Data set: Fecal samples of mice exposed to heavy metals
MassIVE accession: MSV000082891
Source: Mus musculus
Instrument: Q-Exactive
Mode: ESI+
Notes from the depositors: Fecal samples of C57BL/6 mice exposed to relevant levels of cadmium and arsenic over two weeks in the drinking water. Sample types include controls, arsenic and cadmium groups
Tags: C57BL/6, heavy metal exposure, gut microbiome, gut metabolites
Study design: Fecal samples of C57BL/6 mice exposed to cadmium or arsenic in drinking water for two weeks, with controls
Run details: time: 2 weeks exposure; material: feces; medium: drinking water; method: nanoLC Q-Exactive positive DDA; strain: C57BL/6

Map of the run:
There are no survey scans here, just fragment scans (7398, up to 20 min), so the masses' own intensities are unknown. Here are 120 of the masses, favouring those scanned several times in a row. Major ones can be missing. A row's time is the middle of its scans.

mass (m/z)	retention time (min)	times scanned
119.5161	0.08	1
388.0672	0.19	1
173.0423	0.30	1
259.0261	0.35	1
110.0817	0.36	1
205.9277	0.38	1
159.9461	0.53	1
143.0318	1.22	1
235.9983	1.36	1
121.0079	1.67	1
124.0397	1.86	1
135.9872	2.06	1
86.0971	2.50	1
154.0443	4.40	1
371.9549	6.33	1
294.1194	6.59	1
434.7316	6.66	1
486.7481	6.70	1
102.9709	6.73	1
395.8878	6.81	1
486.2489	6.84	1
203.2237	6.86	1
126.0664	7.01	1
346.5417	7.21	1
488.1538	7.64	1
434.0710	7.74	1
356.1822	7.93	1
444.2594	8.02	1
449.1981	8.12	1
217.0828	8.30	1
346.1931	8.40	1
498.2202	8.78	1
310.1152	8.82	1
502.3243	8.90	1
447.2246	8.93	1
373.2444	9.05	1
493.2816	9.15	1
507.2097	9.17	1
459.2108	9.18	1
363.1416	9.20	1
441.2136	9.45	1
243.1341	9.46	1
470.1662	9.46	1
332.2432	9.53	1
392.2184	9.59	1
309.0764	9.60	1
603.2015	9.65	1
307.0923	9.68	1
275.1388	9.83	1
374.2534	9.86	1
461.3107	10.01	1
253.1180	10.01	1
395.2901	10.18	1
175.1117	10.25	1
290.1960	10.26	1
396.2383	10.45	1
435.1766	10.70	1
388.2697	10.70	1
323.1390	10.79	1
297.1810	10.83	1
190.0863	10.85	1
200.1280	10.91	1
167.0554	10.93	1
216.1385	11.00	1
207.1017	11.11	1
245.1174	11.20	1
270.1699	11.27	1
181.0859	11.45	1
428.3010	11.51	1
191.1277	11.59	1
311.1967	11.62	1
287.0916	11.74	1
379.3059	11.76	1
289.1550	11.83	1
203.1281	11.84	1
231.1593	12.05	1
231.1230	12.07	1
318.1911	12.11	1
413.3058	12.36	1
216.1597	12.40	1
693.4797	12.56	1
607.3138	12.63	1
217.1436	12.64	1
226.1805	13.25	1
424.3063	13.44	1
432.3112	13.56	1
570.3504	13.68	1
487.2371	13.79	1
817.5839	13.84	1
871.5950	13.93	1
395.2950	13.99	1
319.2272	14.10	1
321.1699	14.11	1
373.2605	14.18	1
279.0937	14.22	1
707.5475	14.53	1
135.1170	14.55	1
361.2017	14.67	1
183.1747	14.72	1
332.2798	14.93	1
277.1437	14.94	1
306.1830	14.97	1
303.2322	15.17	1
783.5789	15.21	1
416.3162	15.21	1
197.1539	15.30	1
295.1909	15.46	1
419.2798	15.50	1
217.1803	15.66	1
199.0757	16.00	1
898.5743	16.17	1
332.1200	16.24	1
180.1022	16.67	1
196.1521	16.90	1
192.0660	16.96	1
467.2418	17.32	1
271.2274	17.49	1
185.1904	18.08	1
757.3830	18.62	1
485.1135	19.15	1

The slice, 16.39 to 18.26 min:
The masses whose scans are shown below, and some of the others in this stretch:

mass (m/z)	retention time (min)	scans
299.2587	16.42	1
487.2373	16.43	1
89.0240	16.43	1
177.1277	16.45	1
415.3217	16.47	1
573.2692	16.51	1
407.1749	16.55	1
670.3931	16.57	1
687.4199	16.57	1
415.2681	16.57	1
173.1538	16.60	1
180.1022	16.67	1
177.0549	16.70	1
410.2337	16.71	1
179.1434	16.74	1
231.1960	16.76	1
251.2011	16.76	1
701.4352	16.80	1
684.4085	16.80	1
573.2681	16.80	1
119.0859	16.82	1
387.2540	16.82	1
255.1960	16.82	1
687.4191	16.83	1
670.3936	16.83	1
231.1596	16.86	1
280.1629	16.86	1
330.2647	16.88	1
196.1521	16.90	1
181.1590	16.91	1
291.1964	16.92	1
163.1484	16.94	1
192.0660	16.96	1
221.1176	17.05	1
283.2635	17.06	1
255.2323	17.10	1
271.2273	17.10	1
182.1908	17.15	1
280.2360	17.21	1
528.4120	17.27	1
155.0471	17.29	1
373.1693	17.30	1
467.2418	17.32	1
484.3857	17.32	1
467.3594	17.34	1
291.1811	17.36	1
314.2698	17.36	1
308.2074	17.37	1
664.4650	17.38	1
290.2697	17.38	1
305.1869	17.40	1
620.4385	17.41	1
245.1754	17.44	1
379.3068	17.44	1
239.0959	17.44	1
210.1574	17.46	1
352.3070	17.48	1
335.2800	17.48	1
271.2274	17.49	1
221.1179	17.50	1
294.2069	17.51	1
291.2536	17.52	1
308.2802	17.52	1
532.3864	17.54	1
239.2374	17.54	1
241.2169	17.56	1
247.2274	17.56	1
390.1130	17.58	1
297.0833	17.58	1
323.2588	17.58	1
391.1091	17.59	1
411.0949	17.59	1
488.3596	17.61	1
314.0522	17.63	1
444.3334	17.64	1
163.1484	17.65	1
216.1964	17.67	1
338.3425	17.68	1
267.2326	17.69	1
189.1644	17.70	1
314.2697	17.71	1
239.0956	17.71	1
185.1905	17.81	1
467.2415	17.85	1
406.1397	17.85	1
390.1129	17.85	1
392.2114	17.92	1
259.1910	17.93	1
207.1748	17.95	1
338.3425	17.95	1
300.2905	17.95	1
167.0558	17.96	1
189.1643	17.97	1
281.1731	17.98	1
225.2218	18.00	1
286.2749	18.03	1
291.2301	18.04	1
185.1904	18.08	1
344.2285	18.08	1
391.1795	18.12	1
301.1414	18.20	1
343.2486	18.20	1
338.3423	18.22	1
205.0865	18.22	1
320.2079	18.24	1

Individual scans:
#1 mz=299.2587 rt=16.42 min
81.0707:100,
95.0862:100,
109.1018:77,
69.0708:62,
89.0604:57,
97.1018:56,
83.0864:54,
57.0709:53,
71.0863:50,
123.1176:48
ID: The ion is C18H35O3+.
Peaks: 123.1176 C9H15+ | 109.1018 C8H13+ | 97.1018 C7H13+ | 95.0862 C7H11+ | 83.0864 C6H11+ | 81.0707 C6H9+ | 71.0863 C5H11+ | 69.0708 C5H9+ | 57.0709 C4H9+

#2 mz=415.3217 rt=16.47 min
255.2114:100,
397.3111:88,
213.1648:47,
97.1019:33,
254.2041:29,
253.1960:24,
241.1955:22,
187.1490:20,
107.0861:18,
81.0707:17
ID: The ion is C27H43O3+.
Peaks: 397.3111 C27H41O2+ (H2O lost) | 255.2114 C19H27+ | 254.2041 C19H26+• | 253.1960 C19H25+ | 241.1955 C18H25+ | 213.1648 C16H21+ | 187.1490 C14H19+ | 107.0861 C8H11+ | 97.1019 C7H13+ | 81.0707 C6H9+

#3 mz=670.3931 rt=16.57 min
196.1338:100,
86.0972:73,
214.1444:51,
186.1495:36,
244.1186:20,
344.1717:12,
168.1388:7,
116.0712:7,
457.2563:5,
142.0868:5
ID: Ion C33H56N3O11+, likely [M+H]+ of C33H55N3O11; structure open.
Peaks: 457.2563 C22H37N2O8+ | 344.1717 C16H26NO7+ | 244.1186 C11H18NO5+ | 214.1444 C11H20NO3+ | 196.1338 C11H18NO2+ | 186.1495 C10H20NO2+ | 168.1388 C10H18NO+ | 142.0868 C7H12NO2+ | 116.0712 C5H10NO2+ | 86.0972 C5H12N+
Ranked candidates for C33H55N3O11 [M+H]+: CC(C)C1OC(=O)C(C(C)C)N(C)C(=O)C(C(C)C)OC(=O)C(C(C)C(=O)O)N(C)C(=O)C(C(C)C)OC(=O)C(C(C)C)N(C)C1=O (in silico) 18% | none of these 82%

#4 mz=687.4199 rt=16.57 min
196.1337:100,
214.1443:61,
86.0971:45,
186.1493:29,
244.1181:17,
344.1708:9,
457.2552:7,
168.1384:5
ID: Comes out with scan 3, and the two masses fit one molecule, C33H55N3O11, as [M+H]+ there and [M+NH4]+ here. That would make the ion C33H59N4O11+.
Peaks: 457.2552 C22H37N2O8+ | 344.1708 C16H26NO7+ | 214.1443 C11H20NO3+ | 196.1337 C11H18NO2+ | 186.1493 C10H20NO2+ | 168.1384 C10H18NO+ | 86.0971 C5H12N+
Ranked candidates for C33H55N3O11 [M+NH4]+: CC(C)C1OC(=O)C(C(C)C)N(C)C(=O)C(C(C)C)OC(=O)C(C(C)C(=O)O)N(C)C(=O)C(C(C)C)OC(=O)C(C(C)C)N(C)C1=O (in silico) 20% | CC(C)C1OC(=O)C(C(C)C)N(C)C(=O)C(C(C)C)OC(=O)C(C(C)C)N(C)C(=O)C(C(C)C(=O)O)OC(=O)C(C(C)C)N(C)C1=O (in silico) 3% | none of these 77%

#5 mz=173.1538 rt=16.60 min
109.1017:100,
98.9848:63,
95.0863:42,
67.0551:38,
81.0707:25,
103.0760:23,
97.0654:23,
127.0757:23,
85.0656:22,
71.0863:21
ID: Ion C10H21O2+, likely [M+H]+ of C10H20O2; structure open.
Peaks: 109.1017 C8H13+ | 103.0760 C5H11O2+ (C5H10 lost) | 95.0863 C7H11+ | 85.0656 C5H9O+ (C5H12O lost) | 81.0707 C6H9+ | 71.0863 C5H11+ | 67.0551 C5H7+

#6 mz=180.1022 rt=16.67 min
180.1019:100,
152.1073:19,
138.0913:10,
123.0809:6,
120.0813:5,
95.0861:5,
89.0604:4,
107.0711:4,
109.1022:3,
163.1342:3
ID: The ion is C10H14NO2+.
Peaks: 180.1019 C10H14NO2+ precursor | 152.1073 C9H14NO+ (CO lost) | 138.0913 C8H12NO+ (C2H2O lost) | 123.0809 C8H11O+ (C2H3NO lost) | 120.0813 C8H10N+ (C2H4O2 lost) | 109.1022 C8H13+ (C2HNO2 lost) | 95.0861 C7H11+ (C3H3NO2 lost)

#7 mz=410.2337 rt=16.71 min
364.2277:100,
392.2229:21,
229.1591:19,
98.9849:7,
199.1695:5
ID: Ion C25H32NO4+, likely [M+H]+ of C25H31NO4; structure open.
Peaks: 392.2229 C25H30NO3+ (H2O lost) | 364.2277 C24H30NO2+ (CH2O2 lost) | 229.1591 C16H21O+ | 199.1695 C12H23O2+

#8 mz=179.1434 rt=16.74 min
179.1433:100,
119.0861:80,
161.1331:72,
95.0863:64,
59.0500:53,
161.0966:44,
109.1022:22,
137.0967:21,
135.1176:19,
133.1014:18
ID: The ion is C12H19O+.
Peaks: 179.1433 C12H19O+ precursor | 161.1331 C12H17+ (H2O lost) | 137.0967 C9H13O+ (C3H6 lost) | 135.1176 C10H15+ (C2H4O lost) | 133.1014 C10H13+ (C2H6O lost) | 119.0861 C9H11+ (C3H8O lost) | 109.1022 C8H13+ (C4H6O lost) | 95.0863 C7H11+ (C5H8O lost) | 59.0500 C3H7O+

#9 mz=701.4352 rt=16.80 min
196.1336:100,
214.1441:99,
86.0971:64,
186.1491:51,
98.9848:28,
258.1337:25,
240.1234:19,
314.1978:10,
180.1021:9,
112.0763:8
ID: Ion C34H61N4O11+, likely [M+NH4]+ of C34H57N3O11; structure open.
Peaks: 314.1978 C16H28NO5+ | 240.1234 C12H18NO4+ | 214.1441 C11H20NO3+ | 196.1336 C11H18NO2+ | 186.1491 C10H20NO2+ | 180.1021 C10H14NO2+ | 112.0763 C6H10NO+ | 86.0971 C5H12N+
Ranked candidates for C34H57N3O11 [M+NH4]+: CCC(C(=O)O)C1C(=O)OC(C(C)C)C(=O)N(C)C(C(C)C)C(=O)OC(C(C)C)C(=O)N(C)C(C(C)C)C(=O)OC(C(C)C)C(=O)N1C (in silico) 6% | CC(C)C1OC(=O)C(C(C)C)N(C)C(=O)C(C(C)C)OC(=O)C(C(C)CC(=O)O)N(C)C(=O)C(C(C)C)OC(=O)C(C(C)C)N(C)C1=O (in silico) 4% | CCC(C(=O)O)C1OC(=O)C(C(C)C)N(C)C(=O)C(C(C)C)OC(=O)C(C(C)C)N(C)C(=O)C(C(C)C)OC(=O)C(C(C)C)N(C)C1=O (in silico) 3% | none of these 87%

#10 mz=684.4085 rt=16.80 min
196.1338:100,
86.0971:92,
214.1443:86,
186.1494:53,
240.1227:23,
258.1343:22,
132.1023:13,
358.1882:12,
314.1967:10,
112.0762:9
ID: Comes out with scan 9, and the two masses fit one molecule, C34H57N3O11, as [M+NH4]+ there and [M+H]+ here. The ion is then C34H58N3O11+.
Peaks: 358.1882 C17H28NO7+ | 314.1967 C16H28NO5+ | 258.1343 C12H20NO5+ | 214.1443 C11H20NO3+ | 196.1338 C11H18NO2+ | 186.1494 C10H20NO2+ | 132.1023 C6H14NO2+ | 112.0762 C6H10NO+ | 86.0971 C5H12N+

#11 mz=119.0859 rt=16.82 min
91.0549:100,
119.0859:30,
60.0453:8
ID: The ion is C9H11+.
Peaks: 119.0859 C9H11+ precursor | 91.0549 C7H7+ (C2H4 lost)

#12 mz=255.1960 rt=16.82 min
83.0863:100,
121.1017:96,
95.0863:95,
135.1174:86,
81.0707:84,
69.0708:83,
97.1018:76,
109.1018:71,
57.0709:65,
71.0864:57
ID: The ion is C15H27O3+.
Peaks: 135.1174 C10H15+ | 121.1017 C9H13+ | 109.1018 C8H13+ | 97.1018 C7H13+ | 95.0863 C7H11+ | 83.0863 C6H11+ | 81.0707 C6H9+ | 71.0864 C5H11+ | 69.0708 C5H9+ | 57.0709 C4H9+

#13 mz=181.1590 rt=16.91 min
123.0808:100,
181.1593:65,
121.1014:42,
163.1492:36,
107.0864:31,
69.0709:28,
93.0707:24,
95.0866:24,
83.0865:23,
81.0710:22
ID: The ion is C12H21O+.
Peaks: 181.1593 C12H21O+ precursor | 163.1492 C12H19+ (H2O lost) | 123.0808 C8H11O+ (C4H10 lost) | 121.1014 C9H13+ (C3H8O lost) | 107.0864 C8H11+ (C4H10O lost) | 95.0866 C7H11+ (C5H10O lost) | 93.0707 C7H9+ (C5H12O lost) | 83.0865 C6H11+ (C6H10O lost) | 81.0710 C6H9+ | 69.0709 C5H9+

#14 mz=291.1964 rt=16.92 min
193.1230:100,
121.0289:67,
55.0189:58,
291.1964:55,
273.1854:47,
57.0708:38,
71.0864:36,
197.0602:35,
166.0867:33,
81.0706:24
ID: The ion is C18H27O3+.
Peaks: 291.1964 C18H27O3+ precursor | 273.1854 C18H25O2+ (H2O lost) | 193.1230 C12H17O2+ (C6H10O lost) | 121.0289 C7H5O2+ | 81.0706 C6H9+ | 71.0864 C5H11+ | 57.0708 C4H9+ | 55.0189 C3H3O+

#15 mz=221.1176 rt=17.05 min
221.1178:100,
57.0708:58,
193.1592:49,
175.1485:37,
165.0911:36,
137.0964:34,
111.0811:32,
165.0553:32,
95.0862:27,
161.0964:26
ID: The ion is C13H17O3+.
Peaks: 221.1178 C13H17O3+ precursor | 165.0911 C10H13O2+ (C3H4O lost) | 165.0553 C9H9O3+ (C4H8 lost) | 161.0964 C11H13O+ (C2H4O2 lost) | 137.0964 C9H13O+ (C4H4O2 lost) | 111.0811 C7H11O+ | 95.0862 C7H11+ | 57.0708 C4H9+

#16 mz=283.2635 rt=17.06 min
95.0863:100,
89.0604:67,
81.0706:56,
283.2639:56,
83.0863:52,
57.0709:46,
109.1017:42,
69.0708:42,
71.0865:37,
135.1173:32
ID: Ion C18H35O2+, likely [M+H]+ of C18H34O2; structure open.
Peaks: 283.2639 C18H35O2+ precursor | 135.1173 C10H15+ | 109.1017 C8H13+ | 95.0863 C7H11+ | 83.0863 C6H11+ | 81.0706 C6H9+ | 71.0865 C5H11+ | 69.0708 C5H9+ | 57.0709 C4H9+

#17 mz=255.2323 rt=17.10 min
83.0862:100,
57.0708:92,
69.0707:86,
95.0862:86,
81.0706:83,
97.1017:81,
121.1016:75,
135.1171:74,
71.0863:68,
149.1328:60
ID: The ion is C16H31O2+.
Peaks: 135.1171 C10H15+ | 121.1016 C9H13+ | 97.1017 C7H13+ | 95.0862 C7H11+ | 83.0862 C6H11+ | 81.0706 C6H9+ | 71.0863 C5H11+ | 69.0707 C5H9+ | 57.0708 C4H9+

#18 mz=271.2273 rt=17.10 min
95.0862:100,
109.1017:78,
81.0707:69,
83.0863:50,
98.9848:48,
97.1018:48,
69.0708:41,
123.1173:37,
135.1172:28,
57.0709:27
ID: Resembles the [M+H-H2O]+ spectrum of FA 16:1 (m/z 237.2213); the precursor differs by +H2O2. (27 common, 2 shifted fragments) That gives C16H31O3+. Likely change: two hydroxyls across a double bond. Treat the relationship as a lead only.
Peaks: 135.1172 C10H15+ | 123.1173 C9H15+ | 109.1017 C8H13+ | 97.1018 C7H13+ | 95.0862 C7H11+ | 83.0863 C6H11+ | 81.0707 C6H9+ | 69.0708 C5H9+ | 57.0709 C4H9+

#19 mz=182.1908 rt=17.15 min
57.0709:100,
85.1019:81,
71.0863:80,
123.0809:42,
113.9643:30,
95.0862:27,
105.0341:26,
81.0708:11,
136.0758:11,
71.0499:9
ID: The ion is C12H24N+.
Peaks: 95.0862 C7H11+ (C5H13N lost) | 85.1019 C6H13+ (C6H11N lost) | 81.0708 C6H9+ | 71.0863 C5H11+ | 57.0709 C4H9+

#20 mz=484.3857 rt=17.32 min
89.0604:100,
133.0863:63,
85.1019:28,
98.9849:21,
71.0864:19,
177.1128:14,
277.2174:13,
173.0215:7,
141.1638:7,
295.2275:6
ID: Tentatively CCCCCCCCCCOCCOCCOCCOCCOCCOCCOCCO or a related isomer (C24H50O8, [M+NH4]+). Class: Organooxygen compounds.
Peaks: 177.1128 C8H17O4+ | 141.1638 C10H21+ | 133.0863 C6H13O3+ | 89.0604 C4H9O2+ | 85.1019 C6H13+ | 71.0864 C5H11+

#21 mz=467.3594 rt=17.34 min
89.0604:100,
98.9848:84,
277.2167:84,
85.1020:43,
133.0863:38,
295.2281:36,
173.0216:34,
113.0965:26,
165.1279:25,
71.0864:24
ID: Elutes with scan 20, and together they fit one molecule, C24H50O8, as [M+NH4]+ there and [M+H]+ here. So this ion is probably C24H51O8+.
Peaks: 165.1279 C11H17O+ | 133.0863 C6H13O3+ | 113.0965 C7H13O+ | 89.0604 C4H9O2+ | 85.1020 C6H13+ | 71.0864 C5H11+

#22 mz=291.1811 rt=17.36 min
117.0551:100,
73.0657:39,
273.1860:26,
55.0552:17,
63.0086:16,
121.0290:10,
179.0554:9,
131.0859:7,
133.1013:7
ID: Ion C14H27O6+, likely [M+H]+ of C14H26O6; structure open.
Peaks: 179.0554 C6H11O6+ | 133.1013 C10H13+ | 131.0859 C10H11+ | 121.0290 C7H5O2+ | 117.0551 C5H9O3+ | 73.0657 C4H9O+ | 63.0086 CH3O3+ | 55.0552 C4H7+
Ranked candidates for C14H26O6 [M+H]+: CC(OC(=O)OC(C)(C)C)C(C)OC(=O)OC(C)(C)C 8% | CC(C)COC(=O)OC(C)C(C)OC(=O)OCC(C)C 4% | butan-2-yl 3-butan-2-yloxycarbonyloxybutan-2-yl carbonate, CCC(C)OC(=O)OC(C)C(C)OC(=O)OC(C)CC 4% | none of these 84%

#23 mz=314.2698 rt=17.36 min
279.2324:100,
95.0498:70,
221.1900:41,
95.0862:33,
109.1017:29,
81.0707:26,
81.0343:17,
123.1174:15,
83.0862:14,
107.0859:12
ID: Ion C18H36NO3+, likely [M+NH4]+ of C18H32O3; structure open.
Peaks: 279.2324 C18H31O2+ (H2O + NH3 lost) | 221.1900 C15H25O+ | 123.1174 C9H15+ | 109.1017 C8H13+ | 107.0859 C8H11+ | 95.0862 C7H11+ | 95.0498 C6H7O+ | 83.0862 C6H11+ | 81.0707 C6H9+ | 81.0343 C5H5O+
Ranked candidates for C18H32O3 [M+NH4]+: CCCCCCCCCCC(=O)CCC(=O)CCC(C)=O (in silico) 4% | octadecane-3,6,9-trione, CCCCCCCCCC(=O)CCC(=O)CCC(=O)CC 3% | 15,15-dimethylhexadecane-2,5,13-trione, CC(=O)CCC(=O)CCCCCCCC(=O)CC(C)(C)C 3% | none of these 90%

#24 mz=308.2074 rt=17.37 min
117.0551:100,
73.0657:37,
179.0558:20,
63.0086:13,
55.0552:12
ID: Comes out with scan 22, and together they fit one molecule, C14H26O6, as [M+H]+ there and [M+NH4]+ here. The ion is then C14H30NO6+.
Peaks: 179.0558 C6H11O6+ | 117.0551 C5H9O3+ | 73.0657 C4H9O+ | 63.0086 CH3O3+ | 55.0552 C4H7+
Ranked candidates for C14H26O6 [M+NH4]+: CC(OC(=O)OC(C)(C)C)C(C)OC(=O)OC(C)(C)C 11% | CC(C)(C)OC(=O)OCCCCOC(=O)OC(C)(C)C (in silico) 8% | butan-2-yl 3-butan-2-yloxycarbonyloxybutan-2-yl carbonate, CCC(C)OC(=O)OC(C)C(C)OC(=O)OC(C)CC 4% | none of these 77%

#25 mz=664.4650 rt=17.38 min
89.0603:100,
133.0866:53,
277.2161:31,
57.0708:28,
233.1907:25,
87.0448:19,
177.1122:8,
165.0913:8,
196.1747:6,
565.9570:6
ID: Ion C34H66NO11+, likely [M+NH4]+ of C34H62O11; structure open.
Peaks: 277.2161 C18H29O2+ | 233.1907 C16H25O+ | 177.1122 C8H17O4+ | 165.0913 C10H13O2+ | 133.0866 C6H13O3+ | 89.0603 C4H9O2+ | 87.0448 C4H7O2+ | 57.0708 C4H9+
Ranked candidates for C34H62O11 [M+NH4]+: Oxtoxynol-10, CC(C)(C)CC(C)(C)c1ccc(OCCOCCOCCOCCOCCOCCOCCOCCOCCOCCO)cc1 48% | CCCCCCCCc1ccc(OCCOCCOCCOCCOCCOCCOCCOCCOCCOCCO)cc1 10% | none of these 42%

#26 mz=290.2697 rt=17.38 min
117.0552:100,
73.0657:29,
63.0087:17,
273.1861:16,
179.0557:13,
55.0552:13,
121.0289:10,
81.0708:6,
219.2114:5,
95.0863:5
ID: Ion C16H36NO3+, likely [M+NH4]+ of C16H32O3; structure open.
Peaks: 219.2114 C16H27+ | 117.0552 C5H9O3+ | 95.0863 C7H11+ | 81.0708 C6H9+ | 73.0657 C4H9O+ | 63.0087 CH3O3+ | 55.0552 C4H7+

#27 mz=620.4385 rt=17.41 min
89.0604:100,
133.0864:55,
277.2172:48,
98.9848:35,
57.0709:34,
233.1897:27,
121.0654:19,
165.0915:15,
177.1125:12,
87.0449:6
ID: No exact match. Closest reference: Nonoxynol-9, CCCCCCCCCc1ccc(OCCOCCOCCOCCOCCOCCOCCOCCOCCO)cc1 ([M+NH4]+ 634.4525), shifted by -14.0157 (-CH2). 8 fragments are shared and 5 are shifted. So [M+NH4]+ of C32H58O10. Suggests one CH2 fewer (demethylated form or lower homolog). The formula is firmer than the structure.
Peaks: 277.2172 C18H29O2+ | 177.1125 C8H17O4+ | 165.0915 C10H13O2+ | 133.0864 C6H13O3+ | 121.0654 C8H9O+ | 89.0604 C4H9O2+ | 87.0449 C4H7O2+ | 57.0709 C4H9+

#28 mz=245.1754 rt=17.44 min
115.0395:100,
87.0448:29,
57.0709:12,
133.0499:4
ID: Ion C13H25O4+, likely [M+H]+ of C13H24O4; structure open. Class: Fatty Acyls.
Peaks: 133.0499 C5H9O4+ | 115.0395 C5H7O3+ | 87.0448 C4H7O2+ | 57.0709 C4H9+

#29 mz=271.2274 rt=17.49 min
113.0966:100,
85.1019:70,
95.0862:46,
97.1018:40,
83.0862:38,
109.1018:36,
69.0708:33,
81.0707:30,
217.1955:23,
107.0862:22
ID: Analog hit: FA 18:2;O | [M+H]+ | delta -26.0157 | -C2H2. 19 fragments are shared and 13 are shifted. So [M+H]+ of C16H30O3. Treat the relationship as a lead only.
Peaks: 217.1955 C16H25+ (3 H2O lost) | 113.0966 C7H13O+ | 109.1018 C8H13+ | 107.0862 C8H11+ | 97.1018 C7H13+ | 95.0862 C7H11+ | 85.1019 C6H13+ | 83.0862 C6H11+ | 81.0707 C6H9+ | 69.0708 C5H9+

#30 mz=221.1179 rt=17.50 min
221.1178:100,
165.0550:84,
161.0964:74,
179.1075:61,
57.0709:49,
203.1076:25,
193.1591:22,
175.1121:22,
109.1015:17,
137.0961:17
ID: The ion is C13H17O3+.
Peaks: 221.1178 C13H17O3+ precursor | 203.1076 C13H15O2+ (H2O lost) | 179.1075 C11H15O2+ (C2H2O lost) | 175.1121 C12H15O+ (CH2O2 lost) | 165.0550 C9H9O3+ (C4H8 lost) | 161.0964 C11H13O+ (C2H4O2 lost) | 137.0961 C9H13O+ (C4H4O2 lost) | 109.1015 C8H13+ | 57.0709 C4H9+

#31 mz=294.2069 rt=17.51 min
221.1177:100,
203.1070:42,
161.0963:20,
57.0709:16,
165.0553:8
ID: The ion is C17H28NO3+.
Peaks: 221.1177 C13H17O3+ (C4H11N lost) | 165.0553 C9H9O3+ | 161.0963 C11H13O+ | 57.0709 C4H9+

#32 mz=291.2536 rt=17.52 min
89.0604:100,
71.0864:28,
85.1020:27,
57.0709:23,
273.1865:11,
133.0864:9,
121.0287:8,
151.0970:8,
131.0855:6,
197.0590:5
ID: Likely 2-[2-(2-decoxyethoxy)ethoxy]ethanol, CCCCCCCCCCOCCOCCOCCO or a close isomer (C16H34O4, [M+H]+).
Peaks: 151.0970 C6H15O4+ | 85.1020 C6H13+ | 71.0864 C5H11+ | 57.0709 C4H9+

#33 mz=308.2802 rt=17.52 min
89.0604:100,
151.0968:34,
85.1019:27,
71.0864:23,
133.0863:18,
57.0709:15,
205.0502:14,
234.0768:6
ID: Elutes with scan 32, and the two masses fit one molecule, C16H34O4, as [M+H]+ there and [M+NH4]+ here. So this ion is probably C16H38NO4+.
Peaks: 151.0968 C6H15O4+ | 85.1019 C6H13+ | 71.0864 C5H11+ | 57.0709 C4H9+
Ranked candidates for C16H34O4 [M+NH4]+: 2-[2-(2-decoxyethoxy)ethoxy]ethanol, CCCCCCCCCCOCCOCCOCCO 49% | 2-[2-[2-(8-methylnonoxy)ethoxy]ethoxy]ethanol, CC(C)CCCCCCCOCCOCCOCCO 14% | 2-[2-[2-(3-methylnonoxy)ethoxy]ethoxy]ethanol, CCCCCCC(C)CCOCCOCCOCCO 6% | 2-[2-[2-(7-methylnonoxy)ethoxy]ethoxy]ethanol, CCC(C)CCCCCCOCCOCCOCCO 4% | none of these 27%

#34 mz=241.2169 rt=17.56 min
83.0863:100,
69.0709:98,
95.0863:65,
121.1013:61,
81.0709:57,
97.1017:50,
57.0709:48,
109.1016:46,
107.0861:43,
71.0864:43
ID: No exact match. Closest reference: FA 16:1 ([M+H]+ 255.2319), shifted by -14.0157 (-CH2). (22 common, 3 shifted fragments) Ion C15H29O2+, neutral C15H28O2. Probably one CH2 fewer (demethylated form or lower homolog); the site is not known. The formula is firmer than the structure.
Peaks: 121.1013 C9H13+ | 109.1016 C8H13+ | 107.0861 C8H11+ | 97.1017 C7H13+ | 95.0863 C7H11+ | 83.0863 C6H11+ | 81.0709 C6H9+ | 71.0864 C5H11+ | 69.0709 C5H9+ | 57.0709 C4H9+

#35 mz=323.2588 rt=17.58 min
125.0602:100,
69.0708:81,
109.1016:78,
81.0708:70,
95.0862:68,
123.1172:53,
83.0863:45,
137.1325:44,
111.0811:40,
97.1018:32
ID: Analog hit: FA 18:1 | [M+H-H2O]+ | delta +58.0055 | +C2H2O2. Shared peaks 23, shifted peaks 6. Ion formula C20H35O3+. Treat the relationship as a lead only.
Peaks: 137.1325 C10H17+ | 125.0602 C7H9O2+ | 123.1172 C9H15+ | 111.0811 C7H11O+ | 109.1016 C8H13+ | 97.1018 C7H13+ | 95.0862 C7H11+ | 83.0863 C6H11+ | 81.0708 C6H9+ | 69.0708 C5H9+

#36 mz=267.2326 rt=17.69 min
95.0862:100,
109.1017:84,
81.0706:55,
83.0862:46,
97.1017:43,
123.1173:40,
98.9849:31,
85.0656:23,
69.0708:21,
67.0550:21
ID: The ion is C17H31O2+.
Peaks: 123.1173 C9H15+ | 109.1017 C8H13+ | 97.1017 C7H13+ | 95.0862 C7H11+ | 85.0656 C5H9O+ | 83.0862 C6H11+ | 81.0706 C6H9+ | 69.0708 C5H9+ | 67.0550 C5H7+

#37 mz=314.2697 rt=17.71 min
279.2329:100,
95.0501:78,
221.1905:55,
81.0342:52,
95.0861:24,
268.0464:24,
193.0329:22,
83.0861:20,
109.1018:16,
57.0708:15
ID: Ion C18H36NO3+, likely [M+NH4]+ of C18H32O3; structure open.
Peaks: 279.2329 C18H31O2+ (H2O + NH3 lost) | 221.1905 C15H25O+ | 109.1018 C8H13+ | 95.0861 C7H11+ | 95.0501 C6H7O+ | 83.0861 C6H11+ | 81.0342 C5H5O+ | 57.0708 C4H9+

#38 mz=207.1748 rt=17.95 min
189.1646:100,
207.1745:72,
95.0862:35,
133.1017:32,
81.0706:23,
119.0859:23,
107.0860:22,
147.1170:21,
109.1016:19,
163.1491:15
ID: The ion is C14H23O+.
Peaks: 207.1745 C14H23O+ precursor | 189.1646 C14H21+ (H2O lost) | 163.1491 C12H19+ (C2H4O lost) | 147.1170 C11H15+ (C3H8O lost) | 133.1017 C10H13+ (C4H10O lost) | 119.0859 C9H11+ (C5H12O lost) | 109.1016 C8H13+ (C6H10O lost) | 107.0860 C8H11+ | 95.0862 C7H11+ | 81.0706 C6H9+

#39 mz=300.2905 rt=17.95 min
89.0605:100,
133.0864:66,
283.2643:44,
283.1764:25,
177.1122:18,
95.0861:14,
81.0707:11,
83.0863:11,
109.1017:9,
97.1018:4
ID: The ion is C18H38NO2+.
Peaks: 283.2643 C18H35O2+ (NH3 lost) | 109.1017 C8H13+ | 97.1018 C7H13+ | 95.0861 C7H11+ | 83.0863 C6H11+ | 81.0707 C6H9+

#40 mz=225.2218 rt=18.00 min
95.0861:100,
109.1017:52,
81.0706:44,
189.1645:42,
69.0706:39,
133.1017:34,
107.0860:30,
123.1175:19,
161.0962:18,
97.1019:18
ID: The ion is C15H29O+.
Peaks: 123.1175 C9H15+ | 109.1017 C8H13+ | 107.0860 C8H11+ | 97.1019 C7H13+ | 95.0861 C7H11+ | 81.0706 C6H9+ | 69.0706 C5H9+

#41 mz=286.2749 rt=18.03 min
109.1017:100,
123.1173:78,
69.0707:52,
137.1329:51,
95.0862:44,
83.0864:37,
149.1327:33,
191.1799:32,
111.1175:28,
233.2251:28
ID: Ion C17H36NO2+, likely [M+NH4]+ of C17H32O2; structure open.
Peaks: 191.1799 C14H23+ | 149.1327 C11H17+ | 137.1329 C10H17+ | 123.1173 C9H15+ | 111.1175 C8H15+ | 109.1017 C8H13+ | 95.0862 C7H11+ | 83.0864 C6H11+ | 69.0707 C5H9+

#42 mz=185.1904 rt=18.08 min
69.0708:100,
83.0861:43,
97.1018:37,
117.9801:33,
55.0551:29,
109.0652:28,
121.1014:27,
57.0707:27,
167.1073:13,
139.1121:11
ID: Ion C12H25O+, likely [M+H]+ of C12H24O; structure open.
Peaks: 97.1018 C7H13+ (C5H12O lost) | 83.0861 C6H11+ | 69.0708 C5H9+ | 57.0707 C4H9+ | 55.0551 C4H7+

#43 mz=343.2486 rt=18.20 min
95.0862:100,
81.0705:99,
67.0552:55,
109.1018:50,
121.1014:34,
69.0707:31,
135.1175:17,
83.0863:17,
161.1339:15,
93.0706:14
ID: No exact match. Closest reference: Avocadyne Acetate, C#CCCCCCCCCCCCC(O)CC(O)COC(C)=O ([M+H]+ 327.2530), shifted by +15.9949 (+O). 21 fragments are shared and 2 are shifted. So [M+H]+ of C19H34O5. Likely change: an extra oxygen (hydroxylated or oxidized form). Treat the relationship as a lead only.
Peaks: 161.1339 C12H17+ | 135.1175 C10H15+ | 121.1014 C9H13+ | 109.1018 C8H13+ | 95.0862 C7H11+ | 93.0706 C7H9+ | 83.0863 C6H11+ | 81.0705 C6H9+ | 69.0707 C5H9+ | 67.0552 C5H7+

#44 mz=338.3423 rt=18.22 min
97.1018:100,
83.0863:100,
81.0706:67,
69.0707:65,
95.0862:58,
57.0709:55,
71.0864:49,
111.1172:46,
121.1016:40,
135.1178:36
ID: Lipid FA 22:1 amide (C22H43NO, [M+H]+), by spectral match. Double-bond position and branching are not determined.
Peaks: 135.1178 C10H15+ | 121.1016 C9H13+ | 111.1172 C8H15+ | 97.1018 C7H13+ | 95.0862 C7H11+ | 83.0863 C6H11+ | 81.0706 C6H9+ | 71.0864 C5H11+ | 69.0707 C5H9+ | 57.0709 C4H9+

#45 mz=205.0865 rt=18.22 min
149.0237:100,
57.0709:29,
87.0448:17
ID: The ion is C12H13O3+.
Peaks: 149.0237 C8H5O3+ (C4H8 lost) | 87.0448 C4H7O2+ | 57.0709 C4H9+

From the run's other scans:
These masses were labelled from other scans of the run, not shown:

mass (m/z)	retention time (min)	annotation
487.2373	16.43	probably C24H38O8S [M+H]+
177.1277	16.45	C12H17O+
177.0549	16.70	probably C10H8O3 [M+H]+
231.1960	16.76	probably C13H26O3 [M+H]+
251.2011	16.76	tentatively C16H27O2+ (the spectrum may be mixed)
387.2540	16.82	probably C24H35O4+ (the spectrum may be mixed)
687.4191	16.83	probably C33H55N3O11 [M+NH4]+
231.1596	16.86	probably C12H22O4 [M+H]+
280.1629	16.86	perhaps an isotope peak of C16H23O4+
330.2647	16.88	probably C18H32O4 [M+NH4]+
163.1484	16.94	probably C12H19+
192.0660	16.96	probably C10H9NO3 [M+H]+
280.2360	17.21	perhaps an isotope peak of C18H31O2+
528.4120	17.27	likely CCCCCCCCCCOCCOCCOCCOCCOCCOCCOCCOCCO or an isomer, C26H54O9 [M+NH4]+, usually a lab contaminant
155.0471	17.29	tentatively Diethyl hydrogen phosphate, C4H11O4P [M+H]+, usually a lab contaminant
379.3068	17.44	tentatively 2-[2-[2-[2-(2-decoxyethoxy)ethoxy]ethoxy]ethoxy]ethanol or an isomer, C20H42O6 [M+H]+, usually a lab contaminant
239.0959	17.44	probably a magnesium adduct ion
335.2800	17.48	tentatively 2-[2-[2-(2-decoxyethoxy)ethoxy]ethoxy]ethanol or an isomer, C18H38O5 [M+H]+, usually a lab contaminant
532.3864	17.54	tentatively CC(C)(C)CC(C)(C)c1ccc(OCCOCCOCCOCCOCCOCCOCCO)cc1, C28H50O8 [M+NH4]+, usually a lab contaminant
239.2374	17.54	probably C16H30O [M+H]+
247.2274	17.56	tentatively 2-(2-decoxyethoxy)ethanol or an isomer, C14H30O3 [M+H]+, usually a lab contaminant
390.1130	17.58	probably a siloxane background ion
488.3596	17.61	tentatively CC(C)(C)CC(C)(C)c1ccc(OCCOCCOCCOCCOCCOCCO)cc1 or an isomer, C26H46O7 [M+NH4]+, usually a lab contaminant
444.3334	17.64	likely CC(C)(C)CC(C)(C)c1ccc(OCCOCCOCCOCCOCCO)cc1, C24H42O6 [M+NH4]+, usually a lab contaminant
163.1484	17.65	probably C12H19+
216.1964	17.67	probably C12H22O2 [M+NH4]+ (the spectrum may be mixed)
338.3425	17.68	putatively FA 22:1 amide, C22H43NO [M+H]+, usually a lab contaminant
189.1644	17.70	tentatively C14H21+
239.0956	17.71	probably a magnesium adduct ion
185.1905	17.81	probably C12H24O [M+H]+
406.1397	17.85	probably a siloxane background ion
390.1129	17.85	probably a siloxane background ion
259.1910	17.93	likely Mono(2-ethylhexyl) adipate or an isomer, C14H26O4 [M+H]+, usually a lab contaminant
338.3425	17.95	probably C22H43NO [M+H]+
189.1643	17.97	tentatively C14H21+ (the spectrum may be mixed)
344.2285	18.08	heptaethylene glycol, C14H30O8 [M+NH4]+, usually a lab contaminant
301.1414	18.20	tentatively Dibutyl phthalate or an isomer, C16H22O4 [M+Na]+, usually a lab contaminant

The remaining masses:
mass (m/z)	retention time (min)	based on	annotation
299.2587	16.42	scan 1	C18H35O3+
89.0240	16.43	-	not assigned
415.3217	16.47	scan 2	C27H43O3+
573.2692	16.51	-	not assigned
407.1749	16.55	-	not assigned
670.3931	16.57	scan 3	probably C33H55N3O11 [M+H]+
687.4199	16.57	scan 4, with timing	probably [M+NH4]+ of the molecule that gives 670.3931 (C33H55N3O11)
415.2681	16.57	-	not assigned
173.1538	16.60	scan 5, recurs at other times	probably C10H20O2 [M+H]+ (perhaps background, or a peak's tail)
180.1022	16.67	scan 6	C10H14NO2+
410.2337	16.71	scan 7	probably C25H31NO4 [M+H]+
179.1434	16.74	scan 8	C12H19O+
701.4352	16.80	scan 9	probably C34H57N3O11 [M+NH4]+
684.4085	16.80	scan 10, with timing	probably [M+H]+ of the molecule that gives 701.4352 (C34H57N3O11)
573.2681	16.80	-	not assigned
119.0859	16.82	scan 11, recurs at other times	C9H11+ (perhaps background, or a peak's tail)
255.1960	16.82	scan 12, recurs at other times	C15H27O3+ (perhaps background, or a peak's tail)
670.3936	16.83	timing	probably [M+H]+ of the molecule that gives 687.4191 (C33H55N3O11)
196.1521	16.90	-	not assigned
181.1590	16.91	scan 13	C12H21O+
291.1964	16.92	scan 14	C18H27O3+
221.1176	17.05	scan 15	C13H17O3+
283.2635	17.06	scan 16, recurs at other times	probably C18H34O2 [M+H]+ (perhaps background, or a peak's tail)
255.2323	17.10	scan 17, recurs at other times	C16H31O2+ (perhaps background, or a peak's tail)
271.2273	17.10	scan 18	C16H31O3+
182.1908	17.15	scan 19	C12H24N+
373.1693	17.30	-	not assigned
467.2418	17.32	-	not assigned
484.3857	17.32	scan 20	tentatively CCCCCCCCCCOCCOCCOCCOCCOCCOCCOCCO or an isomer, C24H50O8 [M+NH4]+, usually a lab contaminant
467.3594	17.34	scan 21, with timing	probably [M+H]+ of the molecule that gives 484.3857 (tentatively CCCCCCCCCCOCCOCCOCCOCCOCCOCCOCCO or an isomer), usually a lab contaminant
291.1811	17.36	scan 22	probably C14H26O6 [M+H]+
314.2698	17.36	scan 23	probably C18H32O3 [M+NH4]+
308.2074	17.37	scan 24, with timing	probably [M+NH4]+ of the molecule that gives 291.1811 (C14H26O6)
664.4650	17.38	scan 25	probably C34H62O11 [M+NH4]+
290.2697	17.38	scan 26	probably C16H32O3 [M+NH4]+
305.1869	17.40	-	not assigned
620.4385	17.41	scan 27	probably C32H58O10 [M+NH4]+
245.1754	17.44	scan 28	probably C13H24O4 [M+H]+
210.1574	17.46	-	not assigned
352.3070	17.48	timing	probably [M+NH4]+ of the molecule that gives 335.2800 (C18H38O5), usually a lab contaminant
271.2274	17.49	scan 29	probably C16H30O3 [M+H]+
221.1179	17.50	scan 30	C13H17O3+
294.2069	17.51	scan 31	C17H28NO3+
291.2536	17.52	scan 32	likely 2-[2-(2-decoxyethoxy)ethoxy]ethanol or an isomer, C16H34O4 [M+H]+, usually a lab contaminant
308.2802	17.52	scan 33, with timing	probably [M+NH4]+ of the molecule that gives 291.2536 (likely 2-[2-(2-decoxyethoxy)ethoxy]ethanol or an isomer), usually a lab contaminant
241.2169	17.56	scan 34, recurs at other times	probably C15H28O2 [M+H]+ (perhaps background, or a peak's tail)
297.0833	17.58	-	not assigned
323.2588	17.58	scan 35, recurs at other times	C20H35O3+ (perhaps background, or a peak's tail)
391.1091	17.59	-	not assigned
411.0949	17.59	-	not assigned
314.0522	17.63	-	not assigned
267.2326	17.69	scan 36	C17H31O2+
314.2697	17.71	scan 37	probably C18H32O3 [M+NH4]+
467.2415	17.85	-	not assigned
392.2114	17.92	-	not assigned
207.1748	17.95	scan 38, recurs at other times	C14H23O+ (perhaps background, or a peak's tail)
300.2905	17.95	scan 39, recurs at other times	C18H38NO2+ (perhaps background, or a peak's tail)
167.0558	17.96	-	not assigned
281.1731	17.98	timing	probably [M+Na]+ of the molecule that gives 259.1910 (likely Mono(2-ethylhexyl) adipate or an isomer), usually a lab contaminant
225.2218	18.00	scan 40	C15H29O+
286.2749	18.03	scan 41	probably C17H32O2 [M+NH4]+
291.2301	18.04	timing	probably [M+Na]+ of the molecule that gives 286.2749 (C17H32O2)
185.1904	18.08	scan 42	probably C12H24O [M+H]+
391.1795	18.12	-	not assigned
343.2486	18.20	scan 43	probably C19H34O5 [M+H]+
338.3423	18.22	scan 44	putatively FA 22:1 amide, C22H43NO [M+H]+, usually a lab contaminant
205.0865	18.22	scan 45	C12H13O3+
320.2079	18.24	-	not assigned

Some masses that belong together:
- At 16.57 min, 2 masses probably come from one molecule, C33H55N3O11: 670.3931 [M+H]+ and 687.4199 [M+NH4]+.
- At 16.80 min, 2 masses probably come from one molecule, C34H57N3O11: 701.4352 [M+NH4]+ and 684.4085 [M+H]+.
- At 16.83 min, 2 masses probably come from one molecule, C33H55N3O11: 687.4191 [M+NH4]+ and 670.3936 [M+H]+.
- At 17.32 min, 2 masses probably come from one molecule, tentatively CCCCCCCCCCOCCOCCOCCOCCOCCOCCOCCO or an isomer (C24H50O8), usually a lab contaminant: 484.3857 [M+NH4]+ and 467.3594 [M+H]+.
- At 17.36 min, 2 masses probably come from one molecule, C14H26O6: 291.1811 [M+H]+ and 308.2074 [M+NH4]+.
- At 17.48 min, 2 masses probably come from one molecule, tentatively 2-[2-[2-(2-decoxyethoxy)ethoxy]ethoxy]ethanol or an isomer (C18H38O5), usually a lab contaminant: 335.2800 [M+H]+ and 352.3070 [M+NH4]+.
- At 17.52 min, 2 masses probably come from one molecule, likely 2-[2-(2-decoxyethoxy)ethoxy]ethanol or an isomer (C16H34O4), usually a lab contaminant: 291.2536 [M+H]+ and 308.2802 [M+NH4]+.
- At 17.93 min, 2 masses probably come from one molecule, likely Mono(2-ethylhexyl) adipate or an isomer (C14H26O4), usually a lab contaminant: 259.1910 [M+H]+ and 281.1731 [M+Na]+.
- At 18.03 min, 2 masses probably come from one molecule, C17H32O2: 286.2749 [M+NH4]+ and 291.2301 [M+Na]+.